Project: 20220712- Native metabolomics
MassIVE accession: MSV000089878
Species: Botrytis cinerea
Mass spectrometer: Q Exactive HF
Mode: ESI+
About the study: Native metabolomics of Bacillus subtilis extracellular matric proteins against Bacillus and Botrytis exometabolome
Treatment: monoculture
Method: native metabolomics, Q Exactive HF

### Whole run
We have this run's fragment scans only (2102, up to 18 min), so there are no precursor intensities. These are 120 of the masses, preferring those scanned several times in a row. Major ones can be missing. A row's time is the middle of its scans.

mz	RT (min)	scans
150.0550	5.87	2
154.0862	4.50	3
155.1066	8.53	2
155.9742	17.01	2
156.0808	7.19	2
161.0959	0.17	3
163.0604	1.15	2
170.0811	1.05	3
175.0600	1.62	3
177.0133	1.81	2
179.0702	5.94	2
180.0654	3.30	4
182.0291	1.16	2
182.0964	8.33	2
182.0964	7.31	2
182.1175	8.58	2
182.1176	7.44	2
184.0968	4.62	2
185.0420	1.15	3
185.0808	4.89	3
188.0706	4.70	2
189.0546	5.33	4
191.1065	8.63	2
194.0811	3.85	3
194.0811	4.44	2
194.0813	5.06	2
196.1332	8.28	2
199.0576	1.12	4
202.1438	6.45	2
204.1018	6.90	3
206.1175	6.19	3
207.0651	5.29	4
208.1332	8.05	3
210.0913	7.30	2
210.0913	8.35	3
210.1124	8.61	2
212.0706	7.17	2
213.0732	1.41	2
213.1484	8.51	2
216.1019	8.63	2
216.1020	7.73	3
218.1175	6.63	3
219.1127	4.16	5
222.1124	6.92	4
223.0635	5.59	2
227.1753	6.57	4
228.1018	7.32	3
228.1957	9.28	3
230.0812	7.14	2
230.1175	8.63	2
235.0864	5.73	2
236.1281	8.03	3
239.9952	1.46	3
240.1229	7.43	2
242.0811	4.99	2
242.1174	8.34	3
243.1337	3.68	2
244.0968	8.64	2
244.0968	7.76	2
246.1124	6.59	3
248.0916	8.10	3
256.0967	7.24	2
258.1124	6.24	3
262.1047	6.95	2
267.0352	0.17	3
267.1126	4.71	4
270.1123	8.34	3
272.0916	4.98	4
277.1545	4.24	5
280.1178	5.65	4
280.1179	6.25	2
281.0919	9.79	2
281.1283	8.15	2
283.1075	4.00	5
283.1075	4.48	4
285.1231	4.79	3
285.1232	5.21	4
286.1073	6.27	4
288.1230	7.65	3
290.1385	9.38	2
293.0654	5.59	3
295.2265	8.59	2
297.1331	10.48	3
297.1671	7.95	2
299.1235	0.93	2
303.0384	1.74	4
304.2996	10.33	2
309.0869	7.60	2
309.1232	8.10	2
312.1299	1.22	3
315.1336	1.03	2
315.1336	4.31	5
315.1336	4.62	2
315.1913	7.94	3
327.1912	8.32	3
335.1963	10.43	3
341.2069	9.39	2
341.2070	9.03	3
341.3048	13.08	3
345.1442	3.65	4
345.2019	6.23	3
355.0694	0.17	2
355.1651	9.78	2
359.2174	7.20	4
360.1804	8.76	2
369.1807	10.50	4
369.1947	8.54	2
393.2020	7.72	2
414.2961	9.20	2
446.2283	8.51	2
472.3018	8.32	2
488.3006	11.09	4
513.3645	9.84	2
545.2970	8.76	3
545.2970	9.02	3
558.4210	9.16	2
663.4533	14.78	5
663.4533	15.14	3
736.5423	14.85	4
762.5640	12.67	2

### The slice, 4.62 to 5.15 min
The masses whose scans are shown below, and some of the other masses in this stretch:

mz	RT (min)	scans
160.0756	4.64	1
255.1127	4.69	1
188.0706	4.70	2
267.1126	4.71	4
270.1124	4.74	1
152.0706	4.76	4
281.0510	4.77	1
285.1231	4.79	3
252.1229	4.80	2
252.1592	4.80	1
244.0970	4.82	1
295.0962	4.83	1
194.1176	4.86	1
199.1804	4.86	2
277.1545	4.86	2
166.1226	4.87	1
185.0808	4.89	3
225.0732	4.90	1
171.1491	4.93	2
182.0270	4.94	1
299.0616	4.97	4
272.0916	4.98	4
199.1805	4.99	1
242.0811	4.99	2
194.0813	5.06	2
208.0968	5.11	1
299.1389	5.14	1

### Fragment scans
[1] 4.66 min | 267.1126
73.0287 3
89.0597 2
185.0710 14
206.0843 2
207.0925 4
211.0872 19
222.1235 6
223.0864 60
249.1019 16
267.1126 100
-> The ion is C16H15N2O2+. (p = 1.00).
Peak assignments:
- 267.1126 precursor
- 249.1019 C16H13N2O+ loss of H2O
- 223.0864 C14H11N2O+ loss of C2H4O
- 211.0872 C13H11N2O+ loss of C3H4O
- 207.0925 C14H11N2+ loss of C2H4O2
- 185.0710 C11H9N2O+ loss of C5H6O
- 73.0287 C3H5O2+

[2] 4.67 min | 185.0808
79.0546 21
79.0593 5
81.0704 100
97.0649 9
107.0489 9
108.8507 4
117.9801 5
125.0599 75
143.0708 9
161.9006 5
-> Likely formula C9H12O4 ([M+H]+, ion C9H13O4+). (p = 0.88).
Chance of each structure for C9H12O4 [M+H]+:
- COC(=O)C1CCC2CC1C(=O)O2 0.07
- methyl 2-oxo-2-(2-oxocyclohexyl)acetate, COC(=O)C(=O)C1CCCCC1=O 0.04
- (3-oxo-2-oxabicyclo[2.2.2]octan-6-yl) acetate, CC(=O)OC1CC2CCC1OC2=O 0.04
- (7-oxo-6-oxabicyclo[3.2.1]octan-4-yl) acetate, CC(=O)OC1CCC2CC1OC2=O 0.04
- not listed 0.81
Peak assignments:
- 143.0708 C7H11O3+ loss of C2H2O
- 125.0599 C7H9O2+ loss of C2H4O2
- 107.0489 C7H7O+ loss of C2H6O3
- 97.0649 C6H9O+ loss of C3H4O3
- 81.0704 C6H9+
- 79.0546 C6H7+

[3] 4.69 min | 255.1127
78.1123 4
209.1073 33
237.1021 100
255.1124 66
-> Likely formula C15H14N2O2 ([M+H]+, ion C15H15N2O2+). (p = 0.90).
Chance of each structure for C15H14N2O2 [M+H]+:
- 1,2,3-trimethylpyrido[1,2-a]benzimidazole-4-carboxylic acid, Cc1c(C)c(C)n2c(nc3ccccc32)c1C(=O)O 0.08
- O=C1c2ccccc2CCC1C(O)c1cccnn1 0.03
- not listed 0.89
Peak assignments:
- 255.1124 precursor
- 237.1021 C15H13N2O+ loss of H2O
- 209.1073 C14H13N2+ loss of CH2O2

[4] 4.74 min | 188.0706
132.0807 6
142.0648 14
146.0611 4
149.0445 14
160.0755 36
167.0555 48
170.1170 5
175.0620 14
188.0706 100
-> The ion is C11H10NO2+. (p = 0.99).
Peak assignments:
- 188.0706 precursor
- 175.0620 C10H9NO2+•
- 160.0755 C10H10NO+ loss of CO
- 146.0611 C9H8NO+ loss of C2H2O
- 142.0648 C10H8N+ loss of CH2O2
- 132.0807 C9H10N+ loss of C2O2

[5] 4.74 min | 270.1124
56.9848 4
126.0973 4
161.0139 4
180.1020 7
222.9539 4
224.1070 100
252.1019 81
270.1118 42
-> Likely formula C16H15NO3 ([M+H]+, ion C16H16NO3+). (p = 0.84).
Chance of each structure for C16H15NO3 [M+H]+:
- N-Benzoyl-l-phenylalanine, O=C(NC(Cc1ccccc1)C(=O)O)c1ccccc1 0.17
- CC1OC(=O)C2=C1N1CCc3ccccc3C1CC2=O 0.04
- not listed 0.79
Peak assignments:
- 270.1118 precursor
- 252.1019 C16H14NO2+ loss of H2O
- 224.1070 C15H14NO+ loss of CH2O2

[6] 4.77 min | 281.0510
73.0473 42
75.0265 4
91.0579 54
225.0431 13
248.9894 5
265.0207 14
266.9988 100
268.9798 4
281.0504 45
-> Reads as siloxane background ion. (p = 0.95)

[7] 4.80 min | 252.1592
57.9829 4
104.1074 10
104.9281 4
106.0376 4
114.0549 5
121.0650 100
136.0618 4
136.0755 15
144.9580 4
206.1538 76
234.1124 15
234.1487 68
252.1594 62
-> Likely formula C14H21NO3 ([M+H]+, ion C14H22NO3+). (p = 0.79).
Chance of each structure for C14H21NO3 [M+H]+:
- N-(5-hydroxypentyl)-2-(4-methoxyphenyl)acetamide, COc1ccc(CC(=O)NCCCCCO)cc1 0.19
- CC(C)CC(NCCc1ccc(O)cc1)C(=O)O 0.07
- 3-(4-hydroxyphenyl)-2-(pentylamino)propanoic acid, CCCCCNC(Cc1ccc(O)cc1)C(=O)O 0.03
- not listed 0.71
Peak assignments:
- 252.1594 precursor
- 234.1487 C14H20NO2+ loss of H2O
- 206.1538 C13H20NO+ loss of CH2O2
- 136.0755 C8H10NO+
- 121.0650 C8H9O+
- 114.0549 C5H8NO2+
- 104.1074 C5H14NO+

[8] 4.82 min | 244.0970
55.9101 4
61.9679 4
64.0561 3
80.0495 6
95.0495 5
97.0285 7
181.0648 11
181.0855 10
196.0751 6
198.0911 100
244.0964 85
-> The ion is C14H14NO3+. (p = 1.00).
Peak assignments:
- 244.0964 precursor
- 198.0911 C13H12NO+ loss of CH2O2
- 196.0751 C13H10NO+ loss of CH4O2
- 181.0648 C13H9O+ loss of CH5NO2
- 97.0285 C5H5O2+
- 95.0495 C6H7O+
- 80.0495 C5H6N+

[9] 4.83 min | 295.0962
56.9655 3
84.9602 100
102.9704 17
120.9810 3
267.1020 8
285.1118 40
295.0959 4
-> Reads as calcium adduct ion (CaC12H19N2O4+). (p = 0.51)

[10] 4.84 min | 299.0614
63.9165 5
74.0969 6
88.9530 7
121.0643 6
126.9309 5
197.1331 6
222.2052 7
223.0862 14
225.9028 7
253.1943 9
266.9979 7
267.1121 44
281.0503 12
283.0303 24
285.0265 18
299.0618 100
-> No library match. No confident formula. Neutral losses: H2O to 281.0503. Low-mass fragments fit 74.0969 C4H12N+.

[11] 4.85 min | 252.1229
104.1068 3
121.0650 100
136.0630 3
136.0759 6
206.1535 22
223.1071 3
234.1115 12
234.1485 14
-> The ion is C13H18NO4+. (p = 1.00).
Peak assignments:
- 136.0759 C8H10NO+
- 121.0650 C8H9O+

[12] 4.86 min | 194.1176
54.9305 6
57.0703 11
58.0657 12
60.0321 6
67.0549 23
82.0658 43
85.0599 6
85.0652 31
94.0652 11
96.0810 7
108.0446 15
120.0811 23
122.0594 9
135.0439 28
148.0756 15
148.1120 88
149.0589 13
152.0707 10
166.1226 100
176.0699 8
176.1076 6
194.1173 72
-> The ion is C11H16NO2+. (p = 0.99).
Peak assignments:
- 194.1173 precursor
- 176.1076 C11H14NO+ loss of H2O
- 166.1226 C10H16NO+ loss of CO
- 152.0707 C8H10NO2+ loss of C3H6
- 149.0589 C9H9O2+ loss of C2H7N
- 148.1120 C10H14N+ loss of CH2O2
- 148.0756 C9H10NO+ loss of C2H6O
- 135.0439 C8H7O2+ loss of C3H9N
- 122.0594 C7H8NO+ loss of C4H8O
- 120.0811 C8H10N+ loss of C3H6O2
- 108.0446 C6H6NO+ loss of C5H10O
- 96.0810 C6H10N+ loss of C5H6O2
- 94.0652 C6H8N+
- 85.0652 C5H9O+
- 82.0658 C5H8N+
- 67.0549 C5H7+
- 58.0657 C3H8N+
- 57.0703 C4H9+

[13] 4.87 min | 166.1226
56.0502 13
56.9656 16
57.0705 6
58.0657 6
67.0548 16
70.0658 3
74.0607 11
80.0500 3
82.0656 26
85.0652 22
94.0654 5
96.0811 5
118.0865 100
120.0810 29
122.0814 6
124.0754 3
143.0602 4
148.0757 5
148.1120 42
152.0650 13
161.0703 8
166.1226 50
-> The ion is C10H16NO+. (p = 0.99).
Peak assignments:
- 166.1226 precursor
- 148.1120 C10H14N+ loss of H2O
- 120.0810 C8H10N+ loss of C2H6O
- 96.0811 C6H10N+ loss of C4H6O
- 94.0654 C6H8N+ loss of C4H8O
- 85.0652 C5H9O+ loss of C5H7N
- 82.0656 C5H8N+ loss of C5H8O
- 74.0607 C3H8NO+ loss of C7H8
- 67.0548 C5H7+ loss of C5H9NO
- 58.0657 C3H8N+
- 57.0705 C4H9+
- 56.0502 C3H6N+

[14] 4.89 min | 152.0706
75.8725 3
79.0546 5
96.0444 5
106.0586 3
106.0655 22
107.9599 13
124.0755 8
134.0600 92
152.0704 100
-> Likely formula C8H9NO2 ([M+H]+, ion C8H10NO2+). (p = 0.80).
Peak assignments:
- 152.0704 precursor
- 134.0600 C8H8NO+ loss of H2O
- 124.0755 C7H10NO+ loss of CO
- 106.0655 C7H8N+ loss of CH2O2
- 96.0444 C5H6NO+ loss of C3H4O
- 79.0546 C6H7+ loss of C2H3NO2

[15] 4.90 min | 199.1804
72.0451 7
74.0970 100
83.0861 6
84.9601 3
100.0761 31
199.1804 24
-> Likely formula C11H22N2O ([M+H]+, ion C11H23N2O+). (p = 0.96).
Chance of each structure for C11H22N2O [M+H]+:
- 3-cyclohexyl-1,1-diethylurea, CCN(CC)C(=O)NC1CCCCC1 0.20
- not listed 0.80
Peak assignments:
- 199.1804 precursor
- 100.0761 C5H10NO+ loss of C6H13N
- 83.0861 C6H11+
- 74.0970 C4H12N+
- 72.0451 C3H6NO+

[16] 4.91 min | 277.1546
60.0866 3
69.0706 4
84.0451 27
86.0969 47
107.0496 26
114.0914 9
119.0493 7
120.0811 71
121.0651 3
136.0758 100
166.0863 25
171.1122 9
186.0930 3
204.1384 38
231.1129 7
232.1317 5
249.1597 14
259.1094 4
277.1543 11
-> The ion is C15H21N2O3+. (p = 1.00).
Chance of each structure:
- Cyclo(Tyr-Leu), CC(C)CC1NC(=O)C(Cc2ccc(O)cc2)NC1=O as [M+H]+ 0.15
- CCC(C)C1NC(=O)C(Cc2ccc(O)cc2)NC1=O as [M+H]+ 0.15
- H-Leu-Tyr-OH, CC(C)CC(N)C(=O)NC(Cc1ccc(O)cc1)C(=O)O as [M+H-H2O]+ 0.03
- not listed 0.67
Peak assignments:
- 277.1543 precursor
- 249.1597 C14H21N2O2+ loss of CO
- 231.1129 C13H15N2O2+ loss of C2H6O
- 204.1384 C13H18NO+ loss of C2H3NO2
- 171.1122 C8H15N2O2+
- 166.0863 C9H12NO2+
- 136.0758 C8H10NO+
- 120.0811 C8H10N+
- 119.0493 C8H7O+
- 114.0914 C6H12NO+
- 107.0496 C7H7O+
- 86.0969 C5H12N+
- 84.0451 C4H6NO+

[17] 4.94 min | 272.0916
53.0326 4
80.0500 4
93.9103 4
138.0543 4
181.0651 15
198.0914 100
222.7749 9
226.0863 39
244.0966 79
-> The ion is C15H14NO4+. (p = 0.99).
Chance of each structure for C15H13NO4 [M+H]+:
- O=Cc1ccc2n1C(Cc1ccc(O)cc1)C(=O)OC2 0.12
- not listed 0.88
Peak assignments:
- 244.0966 C14H14NO3+ loss of CO
- 226.0863 C14H12NO2+ loss of CH2O2
- 198.0914 C13H12NO+ loss of C2H2O3
- 181.0651 C13H9O+ loss of C2H5NO3
- 80.0500 C5H6N+

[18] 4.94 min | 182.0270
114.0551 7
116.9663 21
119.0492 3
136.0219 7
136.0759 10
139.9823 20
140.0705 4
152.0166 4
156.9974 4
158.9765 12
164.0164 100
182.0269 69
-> Likely formula C8H7NO2S ([M+H]+, ion C8H8NO2S+). (p = 0.86).
Chance of each structure for C8H7NO2S [M+H]+:
- OCc1ccc(-c2nccs2)o1 (in silico) 0.21
- not listed 0.79
Peak assignments:
- 182.0269 precursor
- 164.0164 C8H6NOS+ loss of H2O
- 152.0166 C7H6NOS+ loss of CH2O
- 136.0219 C7H6NS+ loss of CH2O2

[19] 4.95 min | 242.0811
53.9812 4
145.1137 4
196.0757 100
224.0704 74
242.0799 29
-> Likely formula C14H11NO3 ([M+H]+, ion C14H12NO3+). (p = 0.97).
Chance of each structure for C14H11NO3 [M+H]+:
- 2-(2-formylanilino)benzoic acid, O=Cc1ccccc1Nc1ccccc1C(=O)O 0.48
- 2-(10H-phenoxazin-1-yl)acetic acid, O=C(O)Cc1cccc2c1Nc1ccccc1O2 0.03
- not listed 0.49
Peak assignments:
- 242.0799 precursor
- 224.0704 C14H10NO2+ loss of H2O
- 196.0757 C13H10NO+ loss of CH2O2

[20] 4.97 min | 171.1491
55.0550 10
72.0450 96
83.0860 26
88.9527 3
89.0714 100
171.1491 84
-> Likely formula C9H18N2O ([M+H]+, ion C9H19N2O+). (p = 0.91).
Chance of each structure for C9H18N2O [M+H]+:
- 3-Cyclohexyl-1,1-dimethylurea, CN(C)C(=O)NC1CCCCC1 0.28
- not listed 0.72
Peak assignments:
- 171.1491 precursor
- 89.0714 C3H9N2O+ loss of C6H10
- 83.0860 C6H11+ loss of C3H8N2O
- 72.0450 C3H6NO+ loss of C6H13N
- 55.0550 C4H7+

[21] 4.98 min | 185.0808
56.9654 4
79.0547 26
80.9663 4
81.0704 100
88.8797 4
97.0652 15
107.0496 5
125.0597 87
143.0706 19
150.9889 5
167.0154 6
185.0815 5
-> Likely formula C9H12O4 ([M+H]+, ion C9H13O4+). (p = 0.89).
Chance of each structure for C9H12O4 [M+H]+:
- COC(=O)C1CCC2CC1C(=O)O2 0.07
- methyl 2-oxo-2-(2-oxocyclohexyl)acetate, COC(=O)C(=O)C1CCCCC1=O 0.04
- (3-oxo-2-oxabicyclo[2.2.2]octan-6-yl) acetate, CC(=O)OC1CC2CCC1OC2=O 0.04
- (7-oxo-6-oxabicyclo[3.2.1]octan-4-yl) acetate, CC(=O)OC1CCC2CC1OC2=O 0.04
- not listed 0.81
Peak assignments:
- 185.0815 precursor
- 143.0706 C7H11O3+ loss of C2H2O
- 125.0597 C7H9O2+ loss of C2H4O2
- 107.0496 C7H7O+ loss of C2H6O3
- 97.0652 C6H9O+ loss of C3H4O3
- 81.0704 C6H9+
- 79.0547 C6H7+

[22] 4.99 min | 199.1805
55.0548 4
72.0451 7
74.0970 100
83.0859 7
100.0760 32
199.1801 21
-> Likely formula C11H22N2O ([M+H]+, ion C11H23N2O+). (p = 0.96). Class: Organic carbonic acids and derivatives.
Chance of each structure for C11H22N2O [M+H]+:
- 3-cyclohexyl-1,1-diethylurea, CCN(CC)C(=O)NC1CCCCC1 0.20
- not listed 0.80
Peak assignments:
- 199.1801 precursor
- 100.0760 C5H10NO+ loss of C6H13N
- 83.0859 C6H11+
- 74.0970 C4H12N+
- 72.0451 C3H6NO+
- 55.0548 C4H7+

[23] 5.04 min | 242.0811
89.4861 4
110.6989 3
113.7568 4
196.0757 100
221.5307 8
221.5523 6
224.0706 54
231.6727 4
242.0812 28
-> Likely formula C14H11NO3 ([M+H]+, ion C14H12NO3+). (p = 0.97).
Chance of each structure for C14H11NO3 [M+H]+:
- 2-(2-formylanilino)benzoic acid, O=Cc1ccccc1Nc1ccccc1C(=O)O 0.48
- 2-(10H-phenoxazin-1-yl)acetic acid, O=C(O)Cc1cccc2c1Nc1ccccc1O2 0.03
- not listed 0.49
Peak assignments:
- 242.0812 precursor
- 224.0706 C14H10NO2+ loss of H2O
- 196.0757 C13H10NO+ loss of CH2O2

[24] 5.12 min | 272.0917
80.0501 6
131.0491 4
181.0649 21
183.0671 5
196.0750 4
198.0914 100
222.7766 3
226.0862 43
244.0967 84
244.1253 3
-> The ion is C15H14NO4+. (p = 0.99).
Chance of each structure for C15H13NO4 [M+H]+:
- O=Cc1ccc2n1C(Cc1ccc(O)cc1)C(=O)OC2 0.12
- not listed 0.88
Peak assignments:
- 244.0967 C14H14NO3+ loss of CO
- 226.0862 C14H12NO2+ loss of CH2O2
- 198.0914 C13H12NO+ loss of C2H2O3
- 181.0649 C13H9O+ loss of C2H5NO3
- 131.0491 C9H7O+
- 80.0501 C5H6N+

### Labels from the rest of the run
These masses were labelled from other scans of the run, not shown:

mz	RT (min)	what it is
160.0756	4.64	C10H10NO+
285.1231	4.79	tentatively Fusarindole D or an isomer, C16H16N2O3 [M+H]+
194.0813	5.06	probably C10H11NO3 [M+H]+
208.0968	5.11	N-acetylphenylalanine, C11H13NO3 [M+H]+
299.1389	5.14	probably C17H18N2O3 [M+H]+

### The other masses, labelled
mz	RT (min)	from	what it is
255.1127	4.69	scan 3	probably C15H14N2O2 [M+H]+
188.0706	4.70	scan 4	C11H10NO2+
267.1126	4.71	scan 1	C16H15N2O2+
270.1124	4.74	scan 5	probably C16H15NO3 [M+H]+
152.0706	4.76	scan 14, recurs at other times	probably C8H9NO2 [M+H]+ (perhaps background, or a peak's tail)
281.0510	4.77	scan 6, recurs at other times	probably a siloxane background ion (perhaps background, or a peak's tail)
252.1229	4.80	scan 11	C13H18NO4+
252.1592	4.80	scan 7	probably C14H21NO3 [M+H]+
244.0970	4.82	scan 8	C14H14NO3+
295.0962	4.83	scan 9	probably a calcium adduct ion
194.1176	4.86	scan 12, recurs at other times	C11H16NO2+ (perhaps background, or a peak's tail)
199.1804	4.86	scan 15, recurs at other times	probably C11H22N2O [M+H]+ (perhaps background, or a peak's tail)
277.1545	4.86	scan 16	C15H21N2O3+
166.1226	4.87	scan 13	C10H16NO+
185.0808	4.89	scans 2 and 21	probably C9H12O4 [M+H]+
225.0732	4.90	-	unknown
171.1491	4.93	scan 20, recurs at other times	probably C9H18N2O [M+H]+ (perhaps background, or a peak's tail)
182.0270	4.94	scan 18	probably C8H7NO2S [M+H]+
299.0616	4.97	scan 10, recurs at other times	unknown (perhaps background, or a peak's tail)
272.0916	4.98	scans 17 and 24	C15H14NO4+
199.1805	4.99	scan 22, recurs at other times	probably C11H22N2O [M+H]+ (perhaps background, or a peak's tail)
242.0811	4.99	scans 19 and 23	probably C14H11NO3 [M+H]+